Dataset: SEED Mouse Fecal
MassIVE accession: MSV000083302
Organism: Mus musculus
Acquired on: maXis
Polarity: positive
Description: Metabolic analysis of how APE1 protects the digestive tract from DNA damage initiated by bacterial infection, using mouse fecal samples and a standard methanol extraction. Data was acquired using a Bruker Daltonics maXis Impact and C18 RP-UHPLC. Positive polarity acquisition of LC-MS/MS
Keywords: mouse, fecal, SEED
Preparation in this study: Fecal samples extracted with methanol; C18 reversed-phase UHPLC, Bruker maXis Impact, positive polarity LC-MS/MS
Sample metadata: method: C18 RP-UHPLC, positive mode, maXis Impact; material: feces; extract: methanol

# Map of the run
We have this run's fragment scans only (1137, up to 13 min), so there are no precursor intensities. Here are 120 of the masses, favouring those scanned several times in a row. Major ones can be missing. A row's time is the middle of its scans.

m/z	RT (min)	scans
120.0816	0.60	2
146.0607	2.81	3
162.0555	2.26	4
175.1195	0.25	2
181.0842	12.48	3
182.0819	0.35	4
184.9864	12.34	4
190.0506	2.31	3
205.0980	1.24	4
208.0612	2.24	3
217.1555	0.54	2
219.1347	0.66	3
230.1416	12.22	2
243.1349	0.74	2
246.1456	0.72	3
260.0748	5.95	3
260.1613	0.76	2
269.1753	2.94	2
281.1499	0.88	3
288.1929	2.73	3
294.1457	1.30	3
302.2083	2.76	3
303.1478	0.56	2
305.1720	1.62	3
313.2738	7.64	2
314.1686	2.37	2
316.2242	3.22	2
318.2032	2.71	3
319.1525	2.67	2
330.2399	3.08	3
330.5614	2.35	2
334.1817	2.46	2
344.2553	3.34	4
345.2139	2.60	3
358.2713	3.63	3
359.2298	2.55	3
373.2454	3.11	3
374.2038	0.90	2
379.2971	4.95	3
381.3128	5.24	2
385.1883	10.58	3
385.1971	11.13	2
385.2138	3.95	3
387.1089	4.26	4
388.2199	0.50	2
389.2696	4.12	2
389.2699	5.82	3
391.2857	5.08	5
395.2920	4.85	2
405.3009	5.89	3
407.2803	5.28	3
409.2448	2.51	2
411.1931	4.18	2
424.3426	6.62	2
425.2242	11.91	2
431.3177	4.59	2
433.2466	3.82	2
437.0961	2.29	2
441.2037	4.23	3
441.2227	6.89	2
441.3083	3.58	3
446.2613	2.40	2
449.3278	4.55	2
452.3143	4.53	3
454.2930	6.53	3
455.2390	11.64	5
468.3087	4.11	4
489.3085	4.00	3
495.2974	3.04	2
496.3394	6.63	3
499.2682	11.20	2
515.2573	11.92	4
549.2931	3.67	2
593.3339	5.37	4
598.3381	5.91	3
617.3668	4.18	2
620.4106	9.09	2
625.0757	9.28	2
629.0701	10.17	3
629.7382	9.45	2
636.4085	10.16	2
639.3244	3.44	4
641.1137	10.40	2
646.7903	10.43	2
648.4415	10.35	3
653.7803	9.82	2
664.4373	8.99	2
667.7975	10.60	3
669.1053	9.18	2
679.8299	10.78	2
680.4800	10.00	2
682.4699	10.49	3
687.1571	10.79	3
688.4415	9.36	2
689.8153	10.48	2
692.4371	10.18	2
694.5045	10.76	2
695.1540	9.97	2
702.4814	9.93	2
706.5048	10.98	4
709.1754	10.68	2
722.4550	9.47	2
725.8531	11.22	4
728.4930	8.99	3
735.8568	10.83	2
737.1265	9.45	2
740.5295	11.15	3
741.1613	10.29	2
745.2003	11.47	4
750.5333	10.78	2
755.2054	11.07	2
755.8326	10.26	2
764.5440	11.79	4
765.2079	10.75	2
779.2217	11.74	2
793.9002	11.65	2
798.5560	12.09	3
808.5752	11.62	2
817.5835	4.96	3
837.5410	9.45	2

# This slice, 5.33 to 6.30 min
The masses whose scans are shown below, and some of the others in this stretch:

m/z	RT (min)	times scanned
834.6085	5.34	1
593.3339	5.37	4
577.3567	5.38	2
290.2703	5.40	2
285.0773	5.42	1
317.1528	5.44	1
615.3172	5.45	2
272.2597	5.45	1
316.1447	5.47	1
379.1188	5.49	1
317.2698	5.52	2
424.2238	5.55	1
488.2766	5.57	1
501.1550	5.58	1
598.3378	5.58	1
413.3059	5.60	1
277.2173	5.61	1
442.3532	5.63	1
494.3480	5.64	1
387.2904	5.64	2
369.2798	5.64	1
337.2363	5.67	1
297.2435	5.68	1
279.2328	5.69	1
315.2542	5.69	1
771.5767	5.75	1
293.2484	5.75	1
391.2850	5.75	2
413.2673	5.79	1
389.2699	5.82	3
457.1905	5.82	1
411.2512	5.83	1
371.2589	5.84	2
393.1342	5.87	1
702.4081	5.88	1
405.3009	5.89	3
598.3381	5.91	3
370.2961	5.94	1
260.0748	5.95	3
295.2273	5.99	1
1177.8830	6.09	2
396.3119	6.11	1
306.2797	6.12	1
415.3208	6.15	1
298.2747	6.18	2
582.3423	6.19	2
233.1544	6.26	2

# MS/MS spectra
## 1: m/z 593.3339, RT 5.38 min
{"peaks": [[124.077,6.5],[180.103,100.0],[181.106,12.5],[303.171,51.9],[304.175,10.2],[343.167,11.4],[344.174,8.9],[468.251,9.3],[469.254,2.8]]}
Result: [M+H]+ of C33H44N4O6; best candidate, uncertain: Urobilinogen, CCC1=C(C)C(Cc2[nH]c(Cc3[nH]c(CC4NC(=O)C(C)=C4CC)c(C)c3CCC(=O)O)c(CCC(=O)O)c2C)NC1=O. Class: Tetrapyrroles and derivatives.
Peak assignments:
  124.077: C7H10NO+
  180.103: C10H14NO2+
  303.171: C17H23N2O3+
  343.167: C19H23N2O4+
  468.251: C26H34N3O5+
Candidates for C33H44N4O6 [M+H]+, with the chance of each:
  Urobilinogen, CCC1=C(C)C(Cc2[nH]c(Cc3[nH]c(CC4NC(=O)C(C)=C4CC)c(C)c3CCC(=O)O)c(CCC(=O)O)c2C)NC1=O (0.69)
  CCC1=C(C)C(Cc2[nH]c(Cc3[nH]c(CC4NC(=O)C(CC)=C4C)c(C)c3CCC(=O)O)c(CCC(=O)O)c2C)NC1=O (0.06)
  none of these (0.25)

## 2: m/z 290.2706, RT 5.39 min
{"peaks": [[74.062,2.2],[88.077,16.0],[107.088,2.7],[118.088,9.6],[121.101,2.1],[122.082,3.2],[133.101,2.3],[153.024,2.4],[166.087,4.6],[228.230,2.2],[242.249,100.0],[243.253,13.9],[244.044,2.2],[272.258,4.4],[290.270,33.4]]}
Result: Likely formula C16H35NO3 ([M+H]+, ion C16H36NO3+).
Peak assignments:
  88.077: C4H10NO+
  118.088: C5H12NO2+
  242.249: C15H32NO+ (loss of CH4O2)
  272.258: C16H34NO2+ (loss of H2O)
  290.270: C16H36NO3+ (precursor)
Candidates for C16H35NO3 [M+H]+, with the chance of each:
  N,N-bis(2-hydroxyethyl)dodecan-1-amine oxide, CCCCCCCCCCCC[N+]([O-])(CCO)CCO (0.46)
  none of these (0.54)

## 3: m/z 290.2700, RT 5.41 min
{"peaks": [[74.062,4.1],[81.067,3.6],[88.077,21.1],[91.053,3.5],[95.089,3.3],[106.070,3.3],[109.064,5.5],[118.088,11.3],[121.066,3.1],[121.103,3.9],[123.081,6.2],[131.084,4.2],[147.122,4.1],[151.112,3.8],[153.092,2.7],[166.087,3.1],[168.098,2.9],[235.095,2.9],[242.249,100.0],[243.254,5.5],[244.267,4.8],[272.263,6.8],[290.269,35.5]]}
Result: Tentative composition C16H36NO3+.
Peak assignments:
  118.088: C5H12NO2+
  123.081: C8H11O+
  242.249: C15H32NO+ (loss of CH4O2)
  244.267: C15H34NO+ (loss of CH2O2)
  290.269: C16H36NO3+ (precursor)
Candidates for C16H36NO3 [M]+, with the chance of each:
  dodecyl-hydroxy-bis(2-hydroxyethyl)azanium, CCCCCCCCCCCC[N+](O)(CCO)CCO (0.43)
  none of these (0.57)

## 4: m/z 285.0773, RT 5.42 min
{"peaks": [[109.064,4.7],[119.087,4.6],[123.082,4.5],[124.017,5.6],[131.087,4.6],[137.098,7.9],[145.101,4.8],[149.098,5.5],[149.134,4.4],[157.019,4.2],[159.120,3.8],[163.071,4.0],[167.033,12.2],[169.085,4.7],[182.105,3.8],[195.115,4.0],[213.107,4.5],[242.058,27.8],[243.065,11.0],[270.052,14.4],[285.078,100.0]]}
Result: [M+H]+ of C16H12O5; a weak lead is Acacetin, COc1ccc(-c2cc(=O)c3c(O)cc(O)cc3o2)cc1 or something close to it.

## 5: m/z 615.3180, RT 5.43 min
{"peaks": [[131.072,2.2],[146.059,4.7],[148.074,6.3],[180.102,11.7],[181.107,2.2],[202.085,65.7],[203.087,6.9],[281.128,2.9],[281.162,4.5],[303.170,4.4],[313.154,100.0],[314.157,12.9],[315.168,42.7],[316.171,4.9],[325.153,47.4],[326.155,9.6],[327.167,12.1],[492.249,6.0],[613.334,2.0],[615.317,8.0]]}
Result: Elutes with scan 1, and together they fit one molecule, C33H44N4O6, as [M+H]+ there and [M+Na]+ here. [M+Na]+ of C33H44N4O6; best candidate, uncertain: Urobilinogen, CCC1=C(C)C(Cc2[nH]c(Cc3[nH]c(CC4NC(=O)C(C)=C4CC)c(C)c3CCC(=O)O)c(CCC(=O)O)c2C)NC1=O.
Peak assignments:
  146.059: C7H9NNaO+
  148.074: C7H11NNaO+
  180.102: C10H14NO2+
  202.085: C10H13NNaO2+
  615.317: C33H44N4NaO6+ (precursor)
Candidates for C33H44N4O6 [M+Na]+, with the chance of each:
  Urobilinogen, CCC1=C(C)C(Cc2[nH]c(Cc3[nH]c(CC4NC(=O)C(C)=C4CC)c(C)c3CCC(=O)O)c(CCC(=O)O)c2C)NC1=O (0.57)
  CCC1=C(C)C(Cc2[nH]c(Cc3[nH]c(CC4NC(=O)C(CC)=C4C)c(C)c3CCC(=O)O)c(CCC(=O)O)c2C)NC1=O (0.16)
  none of these (0.27)

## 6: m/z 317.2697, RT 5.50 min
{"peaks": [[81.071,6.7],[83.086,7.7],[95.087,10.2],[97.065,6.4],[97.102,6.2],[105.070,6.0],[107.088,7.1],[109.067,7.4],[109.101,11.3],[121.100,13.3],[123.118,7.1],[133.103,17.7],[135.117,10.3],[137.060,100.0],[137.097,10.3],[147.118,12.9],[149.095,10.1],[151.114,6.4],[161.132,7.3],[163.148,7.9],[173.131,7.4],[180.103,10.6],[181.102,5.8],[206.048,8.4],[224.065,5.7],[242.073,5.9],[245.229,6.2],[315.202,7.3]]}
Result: Tentative composition C18H37O4+.

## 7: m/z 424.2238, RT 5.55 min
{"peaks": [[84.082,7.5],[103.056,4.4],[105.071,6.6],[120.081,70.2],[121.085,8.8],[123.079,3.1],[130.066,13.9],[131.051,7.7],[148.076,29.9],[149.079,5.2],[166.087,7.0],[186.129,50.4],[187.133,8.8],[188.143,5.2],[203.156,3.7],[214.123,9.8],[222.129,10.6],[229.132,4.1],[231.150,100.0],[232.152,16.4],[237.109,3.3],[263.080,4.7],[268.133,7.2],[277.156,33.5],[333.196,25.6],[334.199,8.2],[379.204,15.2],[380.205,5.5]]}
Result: Likely formula C24H29N3O4 ([M+H]+, ion C24H30N3O4+). Class: Carboxylic acids and derivatives.
Peak assignments:
  84.082: C5H10N+
  103.056: C8H7+
  105.071: C8H9+
  120.081: C8H10N+
  130.066: C9H8N+
  131.051: C9H7O+
  148.076: C9H10NO+
  166.087: C9H12NO2+
  186.129: C13H16N+
  214.123: C14H16NO+
  222.129: C16H16N+
  231.150: C14H19N2O+
  268.133: C17H18NO2+
  277.156: C15H21N2O3+
  379.204: C23H27N2O3+ (loss of CH3NO)

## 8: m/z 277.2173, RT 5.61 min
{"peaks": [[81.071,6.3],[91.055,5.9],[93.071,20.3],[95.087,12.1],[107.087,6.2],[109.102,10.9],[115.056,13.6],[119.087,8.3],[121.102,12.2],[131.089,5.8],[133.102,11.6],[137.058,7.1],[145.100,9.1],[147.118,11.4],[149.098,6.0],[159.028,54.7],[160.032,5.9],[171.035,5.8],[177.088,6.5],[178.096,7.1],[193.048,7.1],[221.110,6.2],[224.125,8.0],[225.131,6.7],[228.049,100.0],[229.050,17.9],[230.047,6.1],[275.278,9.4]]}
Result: Tentative composition C18H29O2+. Much of the strong signal is not assigned to this ion.

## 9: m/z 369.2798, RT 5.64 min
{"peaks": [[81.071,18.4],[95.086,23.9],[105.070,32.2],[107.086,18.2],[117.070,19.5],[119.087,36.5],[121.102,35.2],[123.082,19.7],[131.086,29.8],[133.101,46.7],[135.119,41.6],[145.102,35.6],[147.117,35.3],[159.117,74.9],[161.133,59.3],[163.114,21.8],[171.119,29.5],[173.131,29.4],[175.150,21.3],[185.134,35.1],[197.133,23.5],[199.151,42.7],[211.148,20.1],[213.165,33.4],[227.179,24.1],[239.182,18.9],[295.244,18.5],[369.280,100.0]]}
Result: The ion is C25H37O2+. Class: Steroids and steroid derivatives.
Peak assignments:
  81.071: C6H9+
  95.086: C7H11+
  105.070: C8H9+
  107.086: C8H11+
  117.070: C9H9+
  119.087: C9H11+
  121.102: C9H13+
  123.082: C8H11O+
  131.086: C10H11+
  133.101: C10H13+
  145.102: C11H13+
  147.117: C11H15+
  159.117: C12H15+
  161.133: C12H17+
  163.114: C11H15O+
  171.119: C13H15+
  175.150: C13H19+
  185.134: C14H17+
  197.133: C15H17+
  211.148: C16H19+
  213.165: C16H21+
  227.179: C17H23+
  239.182: C18H23+
  295.244: C22H31+ (loss of C3H6O2)
  369.280: C25H37O2+ (precursor)

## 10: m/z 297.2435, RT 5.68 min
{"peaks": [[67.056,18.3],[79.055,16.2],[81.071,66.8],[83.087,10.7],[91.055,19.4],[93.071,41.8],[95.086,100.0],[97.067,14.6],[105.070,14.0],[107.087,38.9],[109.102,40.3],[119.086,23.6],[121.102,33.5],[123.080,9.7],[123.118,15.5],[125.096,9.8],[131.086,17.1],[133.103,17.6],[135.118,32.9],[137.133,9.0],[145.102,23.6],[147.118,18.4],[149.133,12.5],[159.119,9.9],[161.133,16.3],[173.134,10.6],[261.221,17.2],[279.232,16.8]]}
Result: A weak lead: FA 18:1;O2, C18H34O4, [M+H-H2O]+.
Peak assignments:
  67.056: C5H7+
  79.055: C6H7+
  81.071: C6H9+
  83.087: C6H11+
  91.055: C7H7+
  93.071: C7H9+
  95.086: C7H11+
  105.070: C8H9+
  107.087: C8H11+
  109.102: C8H13+
  119.086: C9H11+
  121.102: C9H13+
  123.080: C8H11O+
  123.118: C9H15+
  125.096: C8H13O+
  131.086: C10H11+
  133.103: C10H13+
  135.118: C10H15+
  137.133: C10H17+
  145.102: C11H13+
  147.118: C11H15+
  149.133: C11H17+
  161.133: C12H17+
  261.221: C18H29O+ (loss of 2 H2O)
  279.232: C18H31O2+ (loss of H2O)

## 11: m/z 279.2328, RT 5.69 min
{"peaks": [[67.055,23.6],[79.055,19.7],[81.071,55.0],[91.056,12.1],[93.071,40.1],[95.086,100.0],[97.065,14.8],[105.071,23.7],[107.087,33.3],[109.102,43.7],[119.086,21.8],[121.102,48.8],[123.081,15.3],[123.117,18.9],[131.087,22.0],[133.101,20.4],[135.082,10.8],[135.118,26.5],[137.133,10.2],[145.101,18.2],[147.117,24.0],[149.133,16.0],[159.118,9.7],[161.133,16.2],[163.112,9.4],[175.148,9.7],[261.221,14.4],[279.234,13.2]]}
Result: Appears at about the same time as scan 10, and the two masses fit one molecule, C18H34O4, as [M+H-H2O]+ there and [M+H-2H2O]+ here. That would make the ion C18H31O2+.
Peak assignments:
  67.055: C5H7+
  79.055: C6H7+
  81.071: C6H9+
  91.056: C7H7+
  93.071: C7H9+
  95.086: C7H11+
  97.065: C6H9O+
  105.071: C8H9+
  107.087: C8H11+
  109.102: C8H13+
  119.086: C9H11+
  121.102: C9H13+
  123.081: C8H11O+
  123.117: C9H15+
  131.087: C10H11+
  133.101: C10H13+
  135.082: C9H11O+
  135.118: C10H15+
  137.133: C10H17+
  145.101: C11H13+
  147.117: C11H15+
  149.133: C11H17+
  161.133: C12H17+
  163.112: C11H15O+
  175.148: C13H19+
  261.221: C18H29O+ (loss of H2O)
  279.234: C18H31O2+ (precursor)

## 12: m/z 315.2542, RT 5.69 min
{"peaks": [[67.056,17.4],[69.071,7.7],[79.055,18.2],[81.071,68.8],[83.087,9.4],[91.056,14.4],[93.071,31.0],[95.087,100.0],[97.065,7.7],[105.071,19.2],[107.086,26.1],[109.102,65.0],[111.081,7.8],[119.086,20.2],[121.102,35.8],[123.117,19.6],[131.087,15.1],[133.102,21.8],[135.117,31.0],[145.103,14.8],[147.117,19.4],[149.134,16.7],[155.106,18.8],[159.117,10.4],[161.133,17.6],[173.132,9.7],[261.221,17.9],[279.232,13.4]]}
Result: Elutes with scan 10, and the two masses fit one molecule, C18H34O4, as [M+H-H2O]+ there and [M+H]+ here. The ion is then C18H35O4+.
Peak assignments:
  69.071: C5H9+
  79.055: C6H7+
  81.071: C6H9+
  83.087: C6H11+
  91.056: C7H7+
  93.071: C7H9+
  95.087: C7H11+
  97.065: C6H9O+
  105.071: C8H9+
  107.086: C8H11+
  109.102: C8H13+
  111.081: C7H11O+
  119.086: C9H11+
  121.102: C9H13+
  123.117: C9H15+
  131.087: C10H11+
  133.102: C10H13+
  135.117: C10H15+
  145.103: C11H13+
  147.117: C11H15+
  149.134: C11H17+
  155.106: C9H15O2+
  159.117: C12H15+
  161.133: C12H17+
  173.132: C13H17+
  261.221: C18H29O+ (loss of 3 H2O)
  279.232: C18H31O2+ (loss of 2 H2O)
Candidates for C18H34O4 [M+H]+, with the chance of each:
  18-hydroxy-(9,10)-epoxy-octadecanoate, O=C(O)CCCCCCCC1OC1CCCCCCCCO (0.11)
  none of these (0.89)

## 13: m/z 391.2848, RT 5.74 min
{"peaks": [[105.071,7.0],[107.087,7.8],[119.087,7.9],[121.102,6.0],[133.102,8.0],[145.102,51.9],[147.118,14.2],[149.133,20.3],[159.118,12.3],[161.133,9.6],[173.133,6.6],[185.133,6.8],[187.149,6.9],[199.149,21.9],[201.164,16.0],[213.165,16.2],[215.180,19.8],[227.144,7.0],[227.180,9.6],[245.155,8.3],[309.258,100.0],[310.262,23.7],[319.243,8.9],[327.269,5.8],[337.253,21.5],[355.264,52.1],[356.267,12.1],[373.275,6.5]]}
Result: Neutral formula C24H38O4 ([M+H]+); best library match 12-Ketolithocholic acid, SMILES CC(CCC(=O)O)C1CCC2C3CCC4CC(O)CCC4(C)C3CC(=O)C12C. Class: Lipids and lipid-like molecules / Steroids and steroid derivatives.
Peak assignments:
  105.071: C8H9+
  107.087: C8H11+
  119.087: C9H11+
  121.102: C9H13+
  133.102: C10H13+
  145.102: C11H13+
  147.118: C11H15+
  149.133: C11H17+
  159.118: C12H15+
  161.133: C12H17+
  173.133: C13H17+
  185.133: C14H17+
  187.149: C14H19+
  199.149: C15H19+
  201.164: C15H21+
  213.165: C16H21+
  215.180: C16H23+
  227.180: C17H23+
  245.155: C16H21O2+
  309.258: C23H33+
  319.243: C24H31+
  327.269: C23H35O+ (loss of CH2O2 + H2O)
  337.253: C24H33O+ (loss of 3 H2O)
  355.264: C24H35O2+ (loss of 2 H2O)
  373.275: C24H37O3+ (loss of H2O)

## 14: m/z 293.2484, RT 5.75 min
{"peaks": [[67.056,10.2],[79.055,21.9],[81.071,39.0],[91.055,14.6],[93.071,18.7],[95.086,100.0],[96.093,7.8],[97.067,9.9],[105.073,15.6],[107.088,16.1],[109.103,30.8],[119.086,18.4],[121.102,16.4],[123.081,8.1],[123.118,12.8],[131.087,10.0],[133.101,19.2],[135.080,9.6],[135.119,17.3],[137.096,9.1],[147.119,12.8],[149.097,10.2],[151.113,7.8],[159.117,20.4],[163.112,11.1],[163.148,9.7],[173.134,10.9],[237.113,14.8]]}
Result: Likely formula C19H32O2 ([M+H]+, ion C19H33O2+). Class: Fatty Acyls.
Peak assignments:
  79.055: C6H7+
  81.071: C6H9+
  91.055: C7H7+
  93.071: C7H9+
  95.086: C7H11+
  109.103: C8H13+
  119.086: C9H11+
  121.102: C9H13+
  123.081: C8H11O+
  123.118: C9H15+
  131.087: C10H11+
  133.101: C10H13+
  135.119: C10H15+
  137.096: C9H13O+
  149.097: C10H13O+
  151.113: C10H15O+
  159.117: C12H15+
  163.112: C11H15O+
  163.148: C12H19+

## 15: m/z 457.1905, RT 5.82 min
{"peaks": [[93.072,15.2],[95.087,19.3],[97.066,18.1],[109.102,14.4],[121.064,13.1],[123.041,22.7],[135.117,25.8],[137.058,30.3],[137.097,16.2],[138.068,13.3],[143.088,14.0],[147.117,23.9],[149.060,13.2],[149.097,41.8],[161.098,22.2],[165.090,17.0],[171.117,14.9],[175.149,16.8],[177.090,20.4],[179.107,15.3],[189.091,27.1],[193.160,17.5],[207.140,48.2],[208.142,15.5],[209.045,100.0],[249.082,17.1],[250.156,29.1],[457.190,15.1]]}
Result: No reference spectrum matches. No formula scored well. Low-mass fragments fit 147.117 C11H15+, 135.117 C10H15+, 109.102 C8H13+, 95.087 C7H11+, 93.072 C7H9+.

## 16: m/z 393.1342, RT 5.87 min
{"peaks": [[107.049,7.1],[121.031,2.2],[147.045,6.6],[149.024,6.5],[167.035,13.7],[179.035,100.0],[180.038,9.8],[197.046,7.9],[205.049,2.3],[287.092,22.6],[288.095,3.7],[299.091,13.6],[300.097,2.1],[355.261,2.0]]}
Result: Likely formula C23H20O6 ([M+H]+, ion C23H21O6+). Class: Diarylheptanoids.
Peak assignments:
  107.049: C7H7O+
  147.045: C9H7O2+
  149.024: C8H5O3+
  167.035: C8H7O4+
  179.035: C9H7O4+
  197.046: C9H9O5+
  287.092: C16H15O5+
  299.091: C17H15O5+ (loss of C6H6O)
Candidates for C23H20O6 [M+H]+, with the chance of each:
  COc1cc(O)c(Cc2ccccc2O)c(O)c1C(=O)C=Cc1ccc(O)cc1 (0.17)
  methylphelligrin A, COc1cc2c(c(O)c1Cc1ccccc1O)C(=O)CC(c1ccc(O)cc1)O2 (0.14)
  Methylphelligrin B, COc1cc(O)c2c(c1Cc1ccccc1O)OC(c1ccc(O)cc1)CC2=O (0.11)
  COc1cc(O)c(Cc2ccccc2O)c2c1C(=O)CC(c1ccc(O)cc1)O2 (in silico) (0.10)
  none of these (0.48)

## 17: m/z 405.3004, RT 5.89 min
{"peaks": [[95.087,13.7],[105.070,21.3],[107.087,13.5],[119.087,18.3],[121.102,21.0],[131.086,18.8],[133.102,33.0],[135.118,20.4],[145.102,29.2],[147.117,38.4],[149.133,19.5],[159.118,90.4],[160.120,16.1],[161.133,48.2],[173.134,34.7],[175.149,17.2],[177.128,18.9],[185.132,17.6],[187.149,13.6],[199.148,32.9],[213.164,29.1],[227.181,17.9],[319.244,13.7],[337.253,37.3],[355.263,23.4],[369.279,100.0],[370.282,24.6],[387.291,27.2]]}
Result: The ion is C25H41O4+. Class: Steroids and steroid derivatives.
Peak assignments:
  95.087: C7H11+
  105.070: C8H9+
  107.087: C8H11+
  119.087: C9H11+
  121.102: C9H13+
  131.086: C10H11+
  133.102: C10H13+
  135.118: C10H15+
  145.102: C11H13+
  147.117: C11H15+
  149.133: C11H17+
  159.118: C12H15+
  161.133: C12H17+
  173.134: C13H17+
  175.149: C13H19+
  177.128: C12H17O+
  185.132: C14H17+
  187.149: C14H19+
  199.148: C15H19+
  213.164: C16H21+
  227.181: C17H23+
  319.244: C24H31+
  337.253: C24H33O+
  355.263: C24H35O2+
  369.279: C25H37O2+ (loss of 2 H2O)
  387.291: C25H39O3+ (loss of H2O)

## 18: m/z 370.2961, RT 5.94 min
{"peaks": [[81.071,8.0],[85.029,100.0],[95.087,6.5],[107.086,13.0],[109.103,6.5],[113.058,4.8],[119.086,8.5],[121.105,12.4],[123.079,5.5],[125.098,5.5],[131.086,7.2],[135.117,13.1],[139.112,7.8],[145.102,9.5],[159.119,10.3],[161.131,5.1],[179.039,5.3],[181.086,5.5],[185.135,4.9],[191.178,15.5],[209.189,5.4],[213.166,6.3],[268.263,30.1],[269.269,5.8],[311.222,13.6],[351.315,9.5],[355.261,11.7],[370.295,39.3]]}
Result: Likely the lipid CAR 14:1 (C21H40NO4, [M]+).
Peak assignments:
  81.071: C6H9+
  85.029: C4H5O2+
  95.087: C7H11+
  107.086: C8H11+
  119.086: C9H11+
  131.086: C10H11+
  135.117: C10H15+
  139.112: C9H15O+
  145.102: C11H13+
  159.119: C12H15+
  181.086: C10H13O3+
  311.222: C18H31O4+ (loss of C3H9N)
  370.295: C21H40NO4+ (precursor)

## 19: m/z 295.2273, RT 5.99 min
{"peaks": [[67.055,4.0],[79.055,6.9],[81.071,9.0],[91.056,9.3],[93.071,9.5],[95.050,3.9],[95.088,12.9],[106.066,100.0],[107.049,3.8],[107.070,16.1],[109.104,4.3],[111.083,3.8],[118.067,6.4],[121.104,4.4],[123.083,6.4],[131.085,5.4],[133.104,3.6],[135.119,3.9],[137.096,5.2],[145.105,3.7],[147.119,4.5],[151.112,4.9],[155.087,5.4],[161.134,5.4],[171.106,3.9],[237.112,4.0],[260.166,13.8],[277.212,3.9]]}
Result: The ion is C18H31O3+. This scan alone may not settle the call. Much of the strong signal is not assigned to this ion.

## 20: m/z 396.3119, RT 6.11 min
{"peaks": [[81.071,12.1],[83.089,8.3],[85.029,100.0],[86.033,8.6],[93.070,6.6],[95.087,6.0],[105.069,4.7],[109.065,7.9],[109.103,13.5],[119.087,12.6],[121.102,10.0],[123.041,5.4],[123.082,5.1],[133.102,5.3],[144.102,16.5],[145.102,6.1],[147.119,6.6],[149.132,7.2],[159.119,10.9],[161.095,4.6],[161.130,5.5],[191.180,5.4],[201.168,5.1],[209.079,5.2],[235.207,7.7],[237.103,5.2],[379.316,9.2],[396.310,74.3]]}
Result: The ion is C23H42NO4+.
Peak assignments:
  81.071: C6H9+
  85.029: C4H5O2+
  93.070: C7H9+
  95.087: C7H11+
  105.069: C8H9+
  109.065: C7H9O+
  109.103: C8H13+
  119.087: C9H11+
  121.102: C9H13+
  123.082: C8H11O+
  133.102: C10H13+
  144.102: C7H14NO2+
  159.119: C12H15+
  191.180: C14H23+
  235.207: C16H27O+
  396.310: C23H42NO4+ (precursor)

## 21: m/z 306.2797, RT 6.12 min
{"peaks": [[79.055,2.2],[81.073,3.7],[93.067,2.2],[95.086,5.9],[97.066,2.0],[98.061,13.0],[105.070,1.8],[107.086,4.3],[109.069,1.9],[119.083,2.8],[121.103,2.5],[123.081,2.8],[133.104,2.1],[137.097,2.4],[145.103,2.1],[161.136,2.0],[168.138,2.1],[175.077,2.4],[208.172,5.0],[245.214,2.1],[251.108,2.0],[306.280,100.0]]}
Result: The ion is C20H36NO+.
Peak assignments:
  79.055: C6H7+
  95.086: C7H11+
  97.066: C6H9O+
  98.061: C5H8NO+
  105.070: C8H9+
  107.086: C8H11+
  121.103: C9H13+
  123.081: C8H11O+
  137.097: C9H13O+
  145.103: C11H13+
  245.214: C17H27N+•
  306.280: C20H36NO+ (precursor)
Candidates for C20H35NO [M+H]+, with the chance of each:
  CNC1CCC2C3CCC4CC(O)CCC4(C)C3CCC12C (0.08)
  Euglenophycin, CCCC=CCCC=CC=CC1CCCC(CCCCO)N1 (0.06)
  Clavepictine B, CCCCCCC=CC=CC1CCCC2CCC(O)C(C)N12 (0.03)
  none of these (0.83)

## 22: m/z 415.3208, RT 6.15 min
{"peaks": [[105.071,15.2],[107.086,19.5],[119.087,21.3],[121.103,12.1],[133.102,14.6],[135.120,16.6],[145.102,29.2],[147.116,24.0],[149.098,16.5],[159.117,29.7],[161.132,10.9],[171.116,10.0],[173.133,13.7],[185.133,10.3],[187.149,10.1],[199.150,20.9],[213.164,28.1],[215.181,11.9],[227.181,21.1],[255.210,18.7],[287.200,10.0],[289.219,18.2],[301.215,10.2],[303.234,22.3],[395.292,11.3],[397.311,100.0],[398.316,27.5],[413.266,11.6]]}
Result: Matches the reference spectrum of trihydroxycholestanoic acid. Formula C27H46O5, ion [M+H-2H2O]+, structure CC(CCCC(C)C1CCC2C3C(O)CC4CC(O)CCC4(C)C3CC(O)C12C)C(=O)O.
Peak assignments:
  105.071: C8H9+
  107.086: C8H11+
  119.087: C9H11+
  121.103: C9H13+
  133.102: C10H13+
  145.102: C11H13+
  159.117: C12H15+
  171.116: C13H15+
  173.133: C13H17+
  185.133: C14H17+
  187.149: C14H19+
  199.150: C15H19+
  213.164: C16H21+
  215.181: C16H23+
  227.181: C17H23+
  255.210: C19H27+
  287.200: C19H27O2+
  289.219: C19H29O2+
  303.234: C20H31O2+
  397.311: C27H41O2+ (loss of H2O)

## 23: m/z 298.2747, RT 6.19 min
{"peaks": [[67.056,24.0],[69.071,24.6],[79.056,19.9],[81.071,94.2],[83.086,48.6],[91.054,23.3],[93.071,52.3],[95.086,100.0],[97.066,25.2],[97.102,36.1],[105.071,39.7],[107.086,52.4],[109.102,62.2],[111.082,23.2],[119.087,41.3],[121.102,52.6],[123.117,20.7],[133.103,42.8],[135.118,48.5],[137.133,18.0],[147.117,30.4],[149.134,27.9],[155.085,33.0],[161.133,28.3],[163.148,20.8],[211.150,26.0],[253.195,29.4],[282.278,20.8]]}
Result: Likely formula C18H35NO2 ([M+H]+, ion C18H36NO2+).
Peak assignments:
  69.071: C5H9+
  79.056: C6H7+
  81.071: C6H9+
  83.086: C6H11+
  91.054: C7H7+
  93.071: C7H9+
  95.086: C7H11+
  97.066: C6H9O+
  97.102: C7H13+
  105.071: C8H9+
  107.086: C8H11+
  109.102: C8H13+
  111.082: C7H11O+
  119.087: C9H11+
  121.102: C9H13+
  123.117: C9H15+
  133.103: C10H13+
  135.118: C10H15+
  137.133: C10H17+
  147.117: C11H15+
  149.134: C11H17+
  161.133: C12H17+
  163.148: C12H19+

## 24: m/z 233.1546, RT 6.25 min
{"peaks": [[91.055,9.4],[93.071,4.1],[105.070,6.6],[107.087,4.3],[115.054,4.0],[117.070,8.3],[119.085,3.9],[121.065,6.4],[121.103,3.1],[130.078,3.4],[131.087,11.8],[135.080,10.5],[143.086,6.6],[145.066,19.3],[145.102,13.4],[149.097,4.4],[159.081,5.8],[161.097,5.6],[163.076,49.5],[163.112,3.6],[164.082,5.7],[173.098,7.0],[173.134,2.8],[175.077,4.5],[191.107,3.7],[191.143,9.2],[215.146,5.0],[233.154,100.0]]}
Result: The ion is C15H21O2+.
Peak assignments:
  91.055: C7H7+
  93.071: C7H9+
  105.070: C8H9+
  107.087: C8H11+
  115.054: C9H7+
  117.070: C9H9+
  119.085: C9H11+
  121.065: C8H9O+
  121.103: C9H13+
  131.087: C10H11+
  135.080: C9H11O+ (loss of C6H10O)
  143.086: C11H11+ (loss of C4H10O2)
  145.066: C10H9O+ (loss of C5H12O)
  145.102: C11H13+ (loss of C4H8O2)
  149.097: C10H13O+ (loss of C5H8O)
  159.081: C11H11O+ (loss of C4H10O)
  161.097: C11H13O+ (loss of C4H8O)
  163.076: C10H11O2+ (loss of C5H10)
  163.112: C11H15O+ (loss of C4H6O)
  173.098: C12H13O+ (loss of C3H8O)
  173.134: C13H17+ (loss of C2H4O2)
  175.077: C11H11O2+ (loss of C4H10)
  191.107: C12H15O2+ (loss of C3H6)
  191.143: C13H19O+ (loss of C2H2O)
  215.146: C15H19O+ (loss of H2O)
  233.154: C15H21O2+ (precursor)

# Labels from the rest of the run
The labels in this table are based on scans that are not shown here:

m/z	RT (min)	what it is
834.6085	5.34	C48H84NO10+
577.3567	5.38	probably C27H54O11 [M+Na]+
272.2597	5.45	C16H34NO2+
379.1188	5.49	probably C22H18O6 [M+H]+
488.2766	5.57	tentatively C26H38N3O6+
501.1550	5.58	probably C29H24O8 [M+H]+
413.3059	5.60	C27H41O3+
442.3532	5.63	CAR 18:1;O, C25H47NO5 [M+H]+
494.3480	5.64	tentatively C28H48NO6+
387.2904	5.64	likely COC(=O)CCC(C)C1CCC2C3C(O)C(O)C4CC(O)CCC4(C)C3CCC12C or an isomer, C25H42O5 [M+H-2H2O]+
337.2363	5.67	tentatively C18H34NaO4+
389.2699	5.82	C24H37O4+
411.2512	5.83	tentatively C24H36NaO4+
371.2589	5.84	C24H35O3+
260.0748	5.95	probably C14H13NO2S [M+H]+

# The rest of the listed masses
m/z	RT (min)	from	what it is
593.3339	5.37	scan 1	tentatively Urobilinogen, C33H44N4O6 [M+H]+
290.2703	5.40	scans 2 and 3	probably C16H35NO3 [M+H]+
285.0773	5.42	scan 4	tentatively Acacetin or an isomer, C16H12O5 [M+H]+
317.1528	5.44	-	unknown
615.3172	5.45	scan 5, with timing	probably [M+Na]+ of the molecule that gives 593.3339 (tentatively Urobilinogen)
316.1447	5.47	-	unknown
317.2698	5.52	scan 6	tentatively C18H37O4+
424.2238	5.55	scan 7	probably C24H29N3O4 [M+H]+
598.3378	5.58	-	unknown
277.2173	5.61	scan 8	tentatively C18H29O2+ (the spectrum may be mixed)
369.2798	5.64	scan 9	C25H37O2+
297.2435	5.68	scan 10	tentatively FA 18:1;O2, C18H34O4 [M+H-H2O]+
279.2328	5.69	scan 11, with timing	probably [M+H-2H2O]+ of the molecule that gives 297.2435 (tentatively FA 18:1;O2)
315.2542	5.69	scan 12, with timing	probably [M+H]+ of the molecule that gives 297.2435 (tentatively FA 18:1;O2)
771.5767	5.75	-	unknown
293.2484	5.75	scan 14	probably C19H32O2 [M+H]+
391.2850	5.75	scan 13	putatively 12-Ketolithocholic acid, C24H38O4 [M+H]+
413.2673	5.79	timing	probably [M+Na]+ of the molecule that gives 391.2850 (putatively 12-Ketolithocholic acid)
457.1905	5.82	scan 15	unknown
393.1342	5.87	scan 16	probably C23H20O6 [M+H]+
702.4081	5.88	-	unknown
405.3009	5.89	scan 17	C25H41O4+
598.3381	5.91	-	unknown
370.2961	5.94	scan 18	likely CAR 14:1, C21H40NO4 [M]+
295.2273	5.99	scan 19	probably C18H31O3+ (the spectrum may be mixed)
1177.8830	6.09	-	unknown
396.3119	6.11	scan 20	C23H42NO4+
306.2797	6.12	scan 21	C20H36NO+
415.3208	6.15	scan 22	putatively trihydroxycholestanoic acid, C27H46O5 [M+H-2H2O]+
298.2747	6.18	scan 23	probably C18H35NO2 [M+H]+
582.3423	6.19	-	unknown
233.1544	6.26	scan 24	C15H21O2+

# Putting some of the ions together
- At 5.37 min, 2 masses probably come from one molecule, tentatively Urobilinogen (C33H44N4O6): 593.3339 [M+H]+ and 615.3172 [M+Na]+.
- At 5.68 min, 3 masses probably come from one molecule, tentatively FA 18:1;O2 (C18H34O4): 297.2435 [M+H-H2O]+, 315.2542 [M+H]+ and 279.2328 [M+H-2H2O]+.
- At 5.75 min, 2 masses probably come from one molecule, putatively 12-Ketolithocholic acid (C24H38O4): 391.2850 [M+H]+ and 413.2673 [M+Na]+.